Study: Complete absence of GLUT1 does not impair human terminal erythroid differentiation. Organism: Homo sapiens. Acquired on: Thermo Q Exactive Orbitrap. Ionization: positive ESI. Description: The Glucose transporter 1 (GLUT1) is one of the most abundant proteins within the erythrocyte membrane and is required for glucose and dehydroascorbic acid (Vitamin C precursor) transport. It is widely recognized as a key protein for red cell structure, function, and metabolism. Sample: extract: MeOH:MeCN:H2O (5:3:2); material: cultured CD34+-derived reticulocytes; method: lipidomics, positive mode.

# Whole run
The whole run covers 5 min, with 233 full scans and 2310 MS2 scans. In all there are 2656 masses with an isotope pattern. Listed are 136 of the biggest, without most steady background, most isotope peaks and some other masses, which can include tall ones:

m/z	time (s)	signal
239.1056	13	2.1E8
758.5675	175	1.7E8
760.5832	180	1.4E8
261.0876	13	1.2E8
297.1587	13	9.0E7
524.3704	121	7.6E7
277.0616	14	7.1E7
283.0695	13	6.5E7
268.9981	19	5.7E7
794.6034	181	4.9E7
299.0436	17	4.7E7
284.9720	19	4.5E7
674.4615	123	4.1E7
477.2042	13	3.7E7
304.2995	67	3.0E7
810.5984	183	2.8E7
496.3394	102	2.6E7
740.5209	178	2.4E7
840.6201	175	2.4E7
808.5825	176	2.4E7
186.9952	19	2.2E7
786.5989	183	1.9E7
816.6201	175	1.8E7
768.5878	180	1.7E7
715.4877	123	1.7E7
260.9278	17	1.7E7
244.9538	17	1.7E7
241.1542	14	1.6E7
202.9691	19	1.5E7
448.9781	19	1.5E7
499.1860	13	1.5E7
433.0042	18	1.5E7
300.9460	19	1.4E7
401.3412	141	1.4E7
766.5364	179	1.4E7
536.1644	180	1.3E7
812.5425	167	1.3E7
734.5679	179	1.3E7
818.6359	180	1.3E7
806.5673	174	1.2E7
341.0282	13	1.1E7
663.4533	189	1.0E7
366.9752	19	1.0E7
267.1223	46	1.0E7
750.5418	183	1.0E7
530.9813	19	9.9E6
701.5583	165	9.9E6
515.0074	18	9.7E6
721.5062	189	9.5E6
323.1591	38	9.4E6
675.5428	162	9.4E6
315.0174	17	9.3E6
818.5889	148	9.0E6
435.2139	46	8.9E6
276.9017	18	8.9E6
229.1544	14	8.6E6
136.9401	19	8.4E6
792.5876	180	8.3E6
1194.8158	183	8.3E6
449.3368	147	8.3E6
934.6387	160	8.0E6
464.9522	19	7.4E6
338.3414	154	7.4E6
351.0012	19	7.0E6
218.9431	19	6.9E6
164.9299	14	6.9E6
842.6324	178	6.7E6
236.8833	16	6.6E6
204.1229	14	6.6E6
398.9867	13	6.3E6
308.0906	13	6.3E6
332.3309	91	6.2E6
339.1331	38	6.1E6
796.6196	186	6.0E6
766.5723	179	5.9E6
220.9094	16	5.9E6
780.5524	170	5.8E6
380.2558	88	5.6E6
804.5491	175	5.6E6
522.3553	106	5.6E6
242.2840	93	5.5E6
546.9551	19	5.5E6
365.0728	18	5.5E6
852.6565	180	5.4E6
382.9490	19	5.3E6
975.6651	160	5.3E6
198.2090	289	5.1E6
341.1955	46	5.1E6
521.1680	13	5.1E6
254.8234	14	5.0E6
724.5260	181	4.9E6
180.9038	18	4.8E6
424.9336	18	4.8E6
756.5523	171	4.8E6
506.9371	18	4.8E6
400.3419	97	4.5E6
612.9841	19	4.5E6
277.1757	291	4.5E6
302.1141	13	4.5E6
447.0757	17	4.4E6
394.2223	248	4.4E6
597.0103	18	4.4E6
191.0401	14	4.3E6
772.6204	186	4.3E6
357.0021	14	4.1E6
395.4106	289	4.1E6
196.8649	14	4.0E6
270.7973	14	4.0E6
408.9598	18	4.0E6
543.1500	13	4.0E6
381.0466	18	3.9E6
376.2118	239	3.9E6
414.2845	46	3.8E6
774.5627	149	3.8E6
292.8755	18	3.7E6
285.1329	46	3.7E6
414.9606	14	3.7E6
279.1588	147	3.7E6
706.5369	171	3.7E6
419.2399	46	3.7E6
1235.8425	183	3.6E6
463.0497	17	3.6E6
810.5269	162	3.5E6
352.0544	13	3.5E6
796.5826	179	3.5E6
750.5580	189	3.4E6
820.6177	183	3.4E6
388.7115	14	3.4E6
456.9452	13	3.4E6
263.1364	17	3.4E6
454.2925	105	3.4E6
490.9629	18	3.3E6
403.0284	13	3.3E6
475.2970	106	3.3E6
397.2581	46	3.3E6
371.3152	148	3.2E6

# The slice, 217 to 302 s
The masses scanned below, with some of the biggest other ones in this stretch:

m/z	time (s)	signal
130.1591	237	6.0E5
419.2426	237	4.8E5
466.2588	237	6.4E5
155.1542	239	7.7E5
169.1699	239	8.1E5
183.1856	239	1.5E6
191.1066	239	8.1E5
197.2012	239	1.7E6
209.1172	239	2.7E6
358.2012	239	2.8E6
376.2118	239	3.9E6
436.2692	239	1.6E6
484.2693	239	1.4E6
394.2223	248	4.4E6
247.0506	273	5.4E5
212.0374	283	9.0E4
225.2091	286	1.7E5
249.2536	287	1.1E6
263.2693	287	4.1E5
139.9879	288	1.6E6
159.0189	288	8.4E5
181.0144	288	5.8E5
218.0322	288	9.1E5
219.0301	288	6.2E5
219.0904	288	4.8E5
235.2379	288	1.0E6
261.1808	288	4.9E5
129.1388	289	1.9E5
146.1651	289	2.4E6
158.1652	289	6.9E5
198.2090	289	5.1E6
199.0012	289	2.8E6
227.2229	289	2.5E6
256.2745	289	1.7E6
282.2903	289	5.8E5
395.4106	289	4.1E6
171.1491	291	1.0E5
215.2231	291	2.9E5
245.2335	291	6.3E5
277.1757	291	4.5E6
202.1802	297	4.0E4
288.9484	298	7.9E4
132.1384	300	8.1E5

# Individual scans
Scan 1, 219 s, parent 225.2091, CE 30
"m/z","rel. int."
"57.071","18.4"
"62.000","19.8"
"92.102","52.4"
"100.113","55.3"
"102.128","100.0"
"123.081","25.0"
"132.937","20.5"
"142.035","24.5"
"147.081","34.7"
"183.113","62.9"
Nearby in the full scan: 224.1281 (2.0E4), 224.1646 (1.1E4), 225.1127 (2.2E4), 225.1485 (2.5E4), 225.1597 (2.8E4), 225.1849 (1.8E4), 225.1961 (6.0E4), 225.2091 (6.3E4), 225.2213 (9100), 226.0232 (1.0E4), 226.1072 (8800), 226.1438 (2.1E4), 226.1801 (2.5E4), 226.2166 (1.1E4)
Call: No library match. No confident formula. The spectrum may be mixed.

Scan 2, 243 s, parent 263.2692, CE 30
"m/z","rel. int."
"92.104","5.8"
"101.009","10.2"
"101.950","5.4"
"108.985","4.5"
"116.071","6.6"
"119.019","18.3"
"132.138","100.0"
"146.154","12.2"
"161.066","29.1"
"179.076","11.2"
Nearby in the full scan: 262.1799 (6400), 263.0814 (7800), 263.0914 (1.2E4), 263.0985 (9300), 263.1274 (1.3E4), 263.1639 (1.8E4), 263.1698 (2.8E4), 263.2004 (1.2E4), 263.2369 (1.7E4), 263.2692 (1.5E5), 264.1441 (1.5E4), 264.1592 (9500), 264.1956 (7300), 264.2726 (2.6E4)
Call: Best ion formula, uncertain: C14H35N2O2+.
Assigned peaks:
m/z 146.154 C8H20NO+
m/z 132.138 C7H18NO+

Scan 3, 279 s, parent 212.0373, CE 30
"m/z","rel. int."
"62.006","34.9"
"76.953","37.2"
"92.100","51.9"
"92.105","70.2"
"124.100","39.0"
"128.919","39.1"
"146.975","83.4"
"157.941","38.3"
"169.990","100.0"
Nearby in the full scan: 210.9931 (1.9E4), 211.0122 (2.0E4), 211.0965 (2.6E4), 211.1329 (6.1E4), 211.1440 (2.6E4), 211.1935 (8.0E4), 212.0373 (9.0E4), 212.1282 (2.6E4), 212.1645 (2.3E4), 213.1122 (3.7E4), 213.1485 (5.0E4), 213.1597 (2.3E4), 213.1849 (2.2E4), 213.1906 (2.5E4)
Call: Probably not a sample metabolite as such: iron adduct ion, FeC8H14NO2+. This scan alone may not settle the call. The spectrum may be mixed.

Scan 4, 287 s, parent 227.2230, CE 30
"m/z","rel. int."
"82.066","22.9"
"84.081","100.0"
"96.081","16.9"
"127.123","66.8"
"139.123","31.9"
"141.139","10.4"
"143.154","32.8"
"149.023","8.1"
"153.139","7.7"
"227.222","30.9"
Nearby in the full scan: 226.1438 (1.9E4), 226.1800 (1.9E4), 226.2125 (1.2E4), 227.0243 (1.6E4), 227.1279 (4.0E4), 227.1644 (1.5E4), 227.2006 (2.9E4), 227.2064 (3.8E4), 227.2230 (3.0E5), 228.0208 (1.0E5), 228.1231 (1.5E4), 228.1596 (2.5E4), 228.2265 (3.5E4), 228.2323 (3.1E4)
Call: Ion C12H27N4+, likely [M+H]+ of C12H26N4; structure open.
Assigned peaks:
m/z 227.222 C12H27N4+ (precursor)
m/z 153.139 C9H17N2+ loss of C3H10N2
m/z 143.154 C8H19N2+ loss of C4H8N2
m/z 141.139 C8H17N2+ loss of C4H10N2
m/z 139.123 C8H15N2+ loss of C4H12N2
m/z 127.123 C7H15N2+
m/z 96.081 C6H10N+
m/z 84.081 C5H10N+
m/z 82.066 C5H8N+
Ranked candidates for C12H26N4 [M+H]+:
1,5,9,13-tetrazacyclohexadec-13-ene, C1=NCCCNCCCNCCCNCC1 28%
2-[4-(1,3-diazinan-2-yl)butyl]-1,3-diazinane, C1CNC(CCCCC2NCCCN2)NC1 6%
1,4,8,11-tetrazabicyclo[6.6.2]hexadecane, C1CNCCN2CCCNCCN(C1)CC2 5%
1-[4-(1,3-diazinan-2-yl)butyl]-1,3-diazinane, C1CNC(CCCCN2CCCNC2)NC1 3%
none of these 58%

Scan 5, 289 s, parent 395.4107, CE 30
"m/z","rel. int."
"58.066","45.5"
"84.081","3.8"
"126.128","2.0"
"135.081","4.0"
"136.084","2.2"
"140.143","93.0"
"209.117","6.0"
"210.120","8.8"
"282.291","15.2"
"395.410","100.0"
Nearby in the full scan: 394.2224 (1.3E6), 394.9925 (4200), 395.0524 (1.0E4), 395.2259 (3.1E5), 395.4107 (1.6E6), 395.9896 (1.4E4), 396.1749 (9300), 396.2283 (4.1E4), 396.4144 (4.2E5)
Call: Composition C24H51N4+; not identified further. Class: Piperidines.
Assigned peaks:
m/z 395.410 C24H51N4+ (precursor)
m/z 282.291 C17H36N3+
m/z 140.143 C9H18N+
m/z 84.081 C5H10N+
m/z 58.066 C3H8N+

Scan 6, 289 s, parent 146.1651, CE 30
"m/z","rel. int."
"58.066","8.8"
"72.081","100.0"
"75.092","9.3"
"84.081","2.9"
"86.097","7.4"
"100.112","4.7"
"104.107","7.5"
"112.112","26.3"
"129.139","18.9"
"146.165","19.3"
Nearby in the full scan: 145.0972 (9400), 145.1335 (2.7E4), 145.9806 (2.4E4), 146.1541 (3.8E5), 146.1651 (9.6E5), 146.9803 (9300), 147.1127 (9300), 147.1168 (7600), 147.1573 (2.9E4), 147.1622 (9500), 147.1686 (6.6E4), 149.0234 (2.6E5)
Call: Neutral formula C7H19N3 ([M+H]+); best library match spermidine, SMILES NCCCCNCCCN. Compound class: Organic nitrogen compounds / Organonitrogen compounds.
Assigned peaks:
m/z 146.165 C7H20N3+ (precursor)
m/z 129.139 C7H17N2+ loss of NH3
m/z 75.092 C3H11N2+ loss of C4H9N
m/z 72.081 C4H10N+ (piece *CCCCN)
m/z 58.066 C3H8N+ loss of C4H12N2

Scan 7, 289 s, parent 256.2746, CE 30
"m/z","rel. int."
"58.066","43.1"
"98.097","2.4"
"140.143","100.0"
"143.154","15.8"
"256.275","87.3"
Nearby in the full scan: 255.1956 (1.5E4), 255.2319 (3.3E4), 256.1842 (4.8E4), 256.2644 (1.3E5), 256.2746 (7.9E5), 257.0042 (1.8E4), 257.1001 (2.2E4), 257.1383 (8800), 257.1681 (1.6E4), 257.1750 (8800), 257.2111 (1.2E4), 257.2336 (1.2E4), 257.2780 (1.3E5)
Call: Ion C15H34N3+, likely [M+H]+ of C15H33N3; structure open.
Assigned peaks:
m/z 256.275 C15H34N3+ (precursor)
m/z 143.154 C8H19N2+
m/z 140.143 C9H18N+
m/z 58.066 C3H8N+
Ranked candidates for C15H33N3 [M+H]+:
N'-(2,2,6,6-tetramethylpiperidin-4-yl)hexane-1,6-diamine, CC1(C)CC(NCCCCCCN)CC(C)(C)N1 18%
none of these 82%

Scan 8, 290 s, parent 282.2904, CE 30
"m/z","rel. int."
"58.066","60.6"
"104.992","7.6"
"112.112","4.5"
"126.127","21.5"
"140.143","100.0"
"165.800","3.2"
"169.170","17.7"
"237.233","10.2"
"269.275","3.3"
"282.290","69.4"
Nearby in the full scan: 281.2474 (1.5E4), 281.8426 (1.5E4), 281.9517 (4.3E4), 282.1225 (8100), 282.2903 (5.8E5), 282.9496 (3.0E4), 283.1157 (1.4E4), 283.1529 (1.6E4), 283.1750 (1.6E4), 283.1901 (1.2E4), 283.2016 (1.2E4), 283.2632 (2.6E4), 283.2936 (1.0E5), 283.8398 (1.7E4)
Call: Appears at about the same time as scan 5, which has this ion among its fragments, so it may be a piece formed before the scan. Without that clue: Ion C17H36N3+, likely [M+H]+ of C17H35N3; structure open.
Assigned peaks:
m/z 282.290 C17H36N3+ (precursor)
m/z 237.233 C15H29N2+ loss of C2H7N
m/z 169.170 C10H21N2+
m/z 140.143 C9H18N+
m/z 126.127 C8H16N+
m/z 112.112 C7H14N+
m/z 58.066 C3H8N+
Ranked candidates for C17H35N3 [M+H]+:
CC1CN(C)C(C)CC1NC1CC(C)(C)NC(C)(C)C1 13%
none of these 87%

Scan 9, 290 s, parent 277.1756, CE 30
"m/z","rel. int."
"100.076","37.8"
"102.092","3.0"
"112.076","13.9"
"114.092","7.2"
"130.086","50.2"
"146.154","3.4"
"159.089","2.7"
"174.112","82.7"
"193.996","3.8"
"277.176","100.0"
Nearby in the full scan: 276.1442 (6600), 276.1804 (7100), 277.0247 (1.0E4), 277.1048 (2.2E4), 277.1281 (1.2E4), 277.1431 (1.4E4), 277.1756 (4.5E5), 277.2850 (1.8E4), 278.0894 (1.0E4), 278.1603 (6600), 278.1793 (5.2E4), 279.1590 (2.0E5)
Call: Ion C12H25N2O5+, likely [M+H]+ of C12H24N2O5; structure open. Class: Oxazinanes.
Assigned peaks:
m/z 277.176 C12H25N2O5+ (precursor)
m/z 174.112 C8H16NO3+
m/z 146.154 C8H20NO+
m/z 130.086 C6H12NO2+
m/z 114.092 C6H12NO+
m/z 112.076 C6H10NO+
m/z 100.076 C5H10NO+
Ranked candidates for C12H24N2O5 [M+H]+:
[O-][N+]1(CCOCC[N+]2([O-])CCOCC2)CCOCC1 (in silico) 15%
4-[2-(2-morpholin-4-yloxyethoxy)ethoxy]morpholine, C(CON1CCOCC1)OCCON1CCOCC1 4%
none of these 81%

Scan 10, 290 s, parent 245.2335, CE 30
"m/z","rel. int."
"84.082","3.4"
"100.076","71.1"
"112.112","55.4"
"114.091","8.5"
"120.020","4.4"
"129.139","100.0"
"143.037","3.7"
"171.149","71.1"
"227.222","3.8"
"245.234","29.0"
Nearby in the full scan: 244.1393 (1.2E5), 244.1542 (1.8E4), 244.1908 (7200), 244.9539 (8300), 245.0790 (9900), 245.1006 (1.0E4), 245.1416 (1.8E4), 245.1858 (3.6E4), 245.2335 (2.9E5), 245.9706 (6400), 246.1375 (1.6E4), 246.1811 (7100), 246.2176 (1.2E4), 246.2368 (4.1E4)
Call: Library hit: N1-acetylspermine; C12H28N4O; [M+H]+; CC(O)=NCCCNCCCCNCCCN. Class: Organic acids and derivatives / Carboxylic acids and derivatives.
Assigned peaks:
m/z 245.234 C12H29N4O+ (precursor)
m/z 171.149 C9H19N2O+ (piece *CCCCNCCCN=C(C)O)
m/z 129.139 C7H17N2+ (piece *CCCCNCCCN)
m/z 112.112 C7H14N+
m/z 100.076 C5H10NO+ (piece *CCCN=C(C)O)
m/z 84.082 C5H10N+

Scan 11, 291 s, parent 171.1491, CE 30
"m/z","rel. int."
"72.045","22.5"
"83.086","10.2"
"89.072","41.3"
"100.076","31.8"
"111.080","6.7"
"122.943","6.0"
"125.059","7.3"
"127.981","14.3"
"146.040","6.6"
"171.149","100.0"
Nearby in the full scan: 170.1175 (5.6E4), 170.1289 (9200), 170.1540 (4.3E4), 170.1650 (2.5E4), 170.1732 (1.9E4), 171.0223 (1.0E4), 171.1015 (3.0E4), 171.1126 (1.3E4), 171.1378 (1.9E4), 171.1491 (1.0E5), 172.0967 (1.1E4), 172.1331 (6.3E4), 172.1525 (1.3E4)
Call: Composition C9H19N2O+; not identified further.
Assigned peaks:
m/z 171.149 C9H19N2O+ (precursor)
m/z 111.080 C7H11O+ loss of C2H8N2
m/z 100.076 C5H10NO+ loss of C4H9N
m/z 89.072 C3H9N2O+ loss of C6H10
m/z 83.086 C6H11+ loss of C3H8N2O
m/z 72.045 C3H6NO+ loss of C6H13N
Ranked candidates for C9H18N2O [M+H]+:
3-Cyclohexyl-1,1-dimethylurea, CN(C)C(=O)NC1CCCCC1 20%
none of these 80%

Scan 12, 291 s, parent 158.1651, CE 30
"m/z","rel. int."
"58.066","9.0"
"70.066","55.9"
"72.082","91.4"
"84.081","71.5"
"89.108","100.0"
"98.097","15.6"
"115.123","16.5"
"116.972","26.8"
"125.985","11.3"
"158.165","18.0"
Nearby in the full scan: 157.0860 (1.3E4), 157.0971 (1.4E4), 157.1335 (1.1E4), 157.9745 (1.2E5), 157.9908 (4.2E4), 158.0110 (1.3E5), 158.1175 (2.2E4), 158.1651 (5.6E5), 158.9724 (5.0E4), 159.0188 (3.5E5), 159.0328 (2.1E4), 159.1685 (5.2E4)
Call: Ion C8H20N3+, likely [M+H]+ of C8H19N3; structure open. Class: Organonitrogen compounds.
Assigned peaks:
m/z 158.165 C8H20N3+ (precursor)
m/z 115.123 C6H15N2+ loss of C2H5N
m/z 98.097 C6H12N+ loss of C2H8N2
m/z 89.108 C4H13N2+ loss of C4H7N
m/z 84.081 C5H10N+ loss of C3H10N2
m/z 72.082 C4H10N+ loss of C4H10N2
m/z 70.066 C4H8N+ loss of C4H12N2
m/z 58.066 C3H8N+
Ranked candidates for C8H19N3 [M+H]+:
NCC=CCNCCCCN (in silico) 15%
CNCCCNCC=CCN (in silico) 3%
none of these 82%

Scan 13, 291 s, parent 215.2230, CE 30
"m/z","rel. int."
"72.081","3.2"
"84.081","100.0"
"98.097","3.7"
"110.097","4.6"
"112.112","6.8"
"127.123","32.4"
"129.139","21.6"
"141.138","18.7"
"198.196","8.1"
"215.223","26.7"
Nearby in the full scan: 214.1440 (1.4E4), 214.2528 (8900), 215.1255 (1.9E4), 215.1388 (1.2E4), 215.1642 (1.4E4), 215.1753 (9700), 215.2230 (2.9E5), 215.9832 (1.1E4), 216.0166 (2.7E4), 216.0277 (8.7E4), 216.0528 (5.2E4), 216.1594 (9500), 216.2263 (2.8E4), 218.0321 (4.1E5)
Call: Ion C11H27N4+, likely [M+H]+ of C11H26N4; structure open.
Assigned peaks:
m/z 215.223 C11H27N4+ (precursor)
m/z 141.138 C8H17N2+ loss of C3H10N2
m/z 129.139 C7H17N2+ loss of C4H10N2
m/z 127.123 C7H15N2+ loss of C4H12N2
m/z 112.112 C7H14N+
m/z 110.097 C7H12N+
m/z 84.081 C5H10N+
Ranked candidates for C11H26N4 [M+H]+:
C=NCCCNCCCCNCCCN 23%
1,4,8,12-tetrazacyclopentadecane, C1CNCCCNCCNCCCNC1 6%
1,4,7,11-tetrazacyclopentadecane, C1CCNCCNCCNCCCNC1 4%
none of these 67%

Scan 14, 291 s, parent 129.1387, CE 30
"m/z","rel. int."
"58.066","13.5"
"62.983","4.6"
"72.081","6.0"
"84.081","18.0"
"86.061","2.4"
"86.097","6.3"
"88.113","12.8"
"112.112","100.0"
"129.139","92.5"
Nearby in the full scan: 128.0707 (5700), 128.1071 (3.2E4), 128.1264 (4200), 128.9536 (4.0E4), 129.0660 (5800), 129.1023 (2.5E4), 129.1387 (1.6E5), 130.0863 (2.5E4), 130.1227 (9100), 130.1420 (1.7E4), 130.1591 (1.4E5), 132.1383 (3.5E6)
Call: Elutes with scan 6, and together they fit one molecule, C7H19N3, as [M+H]+ there and [M+H-NH3]+ here. The ion is then C7H17N2+.
Assigned peaks:
m/z 129.139 C7H17N2+ (precursor)
m/z 112.112 C7H14N+ loss of NH3
m/z 88.113 C5H14N+ loss of C2H3N
m/z 86.097 C5H12N+ loss of C2H5N
m/z 84.081 C5H10N+ loss of C2H7N
m/z 72.081 C4H10N+ loss of C3H7N
m/z 58.066 C3H8N+ loss of C4H9N

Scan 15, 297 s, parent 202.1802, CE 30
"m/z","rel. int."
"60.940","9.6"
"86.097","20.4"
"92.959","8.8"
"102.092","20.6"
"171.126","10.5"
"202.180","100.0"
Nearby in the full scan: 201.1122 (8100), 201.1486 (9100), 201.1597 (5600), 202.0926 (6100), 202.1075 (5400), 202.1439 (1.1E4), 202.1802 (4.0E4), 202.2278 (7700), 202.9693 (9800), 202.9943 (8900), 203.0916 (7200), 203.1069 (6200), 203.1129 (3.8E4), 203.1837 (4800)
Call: Composition C11H24NO2+; not identified further.
Assigned peaks:
m/z 202.180 C11H24NO2+ (precursor)
m/z 102.092 C5H12NO+
m/z 86.097 C5H12N+
Ranked candidates for C11H23NO2 [M+H]+:
4-Hydroxy-1-(2-hydroxyethyl)-2,2,6,6-tetramethylpiperidine, CC1(C)CC(O)CC(C)(C)N1CCO 13%
none of these 87%

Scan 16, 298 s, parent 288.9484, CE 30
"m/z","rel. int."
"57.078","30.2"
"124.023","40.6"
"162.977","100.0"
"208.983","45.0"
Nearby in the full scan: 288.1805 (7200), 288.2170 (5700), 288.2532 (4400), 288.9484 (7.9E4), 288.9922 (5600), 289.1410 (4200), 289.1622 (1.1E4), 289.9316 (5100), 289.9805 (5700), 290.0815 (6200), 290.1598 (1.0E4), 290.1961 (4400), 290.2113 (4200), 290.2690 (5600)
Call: Composition C3H8NaO10P2+; not identified further.
Assigned peaks:
m/z 208.983 C3H7NaO7P+ loss of HPO3
m/z 162.977 C2H5NaO5P+

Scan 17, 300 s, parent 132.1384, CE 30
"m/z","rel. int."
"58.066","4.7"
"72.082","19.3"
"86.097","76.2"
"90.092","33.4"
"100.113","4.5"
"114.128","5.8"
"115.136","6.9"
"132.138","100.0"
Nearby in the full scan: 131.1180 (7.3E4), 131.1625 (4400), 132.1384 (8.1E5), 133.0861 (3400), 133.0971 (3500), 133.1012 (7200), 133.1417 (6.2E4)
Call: Composition C7H18NO+; not identified further. Class: Organonitrogen compounds.
Assigned peaks:
m/z 132.138 C7H18NO+ (precursor)
m/z 114.128 C7H16N+ loss of H2O
m/z 100.113 C6H14N+ loss of CH4O
m/z 90.092 C4H12NO+ loss of C3H6
m/z 86.097 C5H12N+ loss of C2H6O
m/z 72.082 C4H10N+ loss of C3H8O
m/z 58.066 C3H8N+ loss of C4H10O

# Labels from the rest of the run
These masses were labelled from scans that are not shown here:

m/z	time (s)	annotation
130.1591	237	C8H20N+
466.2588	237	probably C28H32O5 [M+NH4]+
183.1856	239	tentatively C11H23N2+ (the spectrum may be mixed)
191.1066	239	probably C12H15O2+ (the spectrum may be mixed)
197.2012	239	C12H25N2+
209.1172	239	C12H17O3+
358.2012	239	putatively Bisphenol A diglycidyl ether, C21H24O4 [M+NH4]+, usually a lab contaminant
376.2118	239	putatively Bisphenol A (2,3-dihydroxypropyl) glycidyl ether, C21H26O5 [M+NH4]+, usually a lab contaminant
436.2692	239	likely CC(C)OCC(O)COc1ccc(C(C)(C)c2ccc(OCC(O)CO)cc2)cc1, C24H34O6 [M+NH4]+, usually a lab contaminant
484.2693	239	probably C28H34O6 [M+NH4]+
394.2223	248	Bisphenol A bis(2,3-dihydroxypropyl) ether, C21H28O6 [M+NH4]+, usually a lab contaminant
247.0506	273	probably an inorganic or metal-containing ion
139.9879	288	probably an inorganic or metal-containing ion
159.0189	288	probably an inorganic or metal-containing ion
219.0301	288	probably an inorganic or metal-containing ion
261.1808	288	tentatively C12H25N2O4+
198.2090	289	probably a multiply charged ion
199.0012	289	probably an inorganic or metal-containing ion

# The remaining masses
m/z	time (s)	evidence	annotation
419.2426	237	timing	probably [M+H]+ of the molecule that gives 436.2692 (C24H34O6), usually a lab contaminant
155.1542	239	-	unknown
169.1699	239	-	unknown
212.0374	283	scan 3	probably an iron adduct ion
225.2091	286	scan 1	unknown
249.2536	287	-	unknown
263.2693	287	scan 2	tentatively C14H35N2O2+
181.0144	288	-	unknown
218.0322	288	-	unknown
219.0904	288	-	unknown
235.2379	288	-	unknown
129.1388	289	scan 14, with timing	probably [M+H-NH3]+ of the molecule that gives 146.1651 (putatively spermidine)
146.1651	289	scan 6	putatively spermidine, C7H19N3 [M+H]+
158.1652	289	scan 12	probably C8H19N3 [M+H]+
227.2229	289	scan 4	probably C12H26N4 [M+H]+
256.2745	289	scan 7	probably C15H33N3 [M+H]+
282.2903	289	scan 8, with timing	C17H36N3+, probably an in-source fragment of the molecule that gives 395.4106 (C24H51N4+)
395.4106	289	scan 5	C24H51N4+
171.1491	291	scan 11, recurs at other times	C9H19N2O+ (perhaps background, or a peak's tail)
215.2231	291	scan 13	probably C11H26N4 [M+H]+
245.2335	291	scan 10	putatively N1-acetylspermine, C12H28N4O [M+H]+
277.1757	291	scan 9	probably C12H24N2O5 [M+H]+
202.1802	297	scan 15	C11H24NO2+
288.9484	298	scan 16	C3H8NaO10P2+
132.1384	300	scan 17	C7H18NO+

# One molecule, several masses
- At 239 s, 2 masses probably come from one molecule, likely CC(C)OCC(O)COc1ccc(C(C)(C)c2ccc(OCC(O)CO)cc2)cc1 (C24H34O6), usually a lab contaminant: 436.2692 [M+NH4]+ and 419.2426 [M+H]+.
- At 289 s, 2 masses probably come from one molecule, putatively spermidine (C7H19N3): 146.1651 [M+H]+ and 129.1388 [M+H-NH3]+.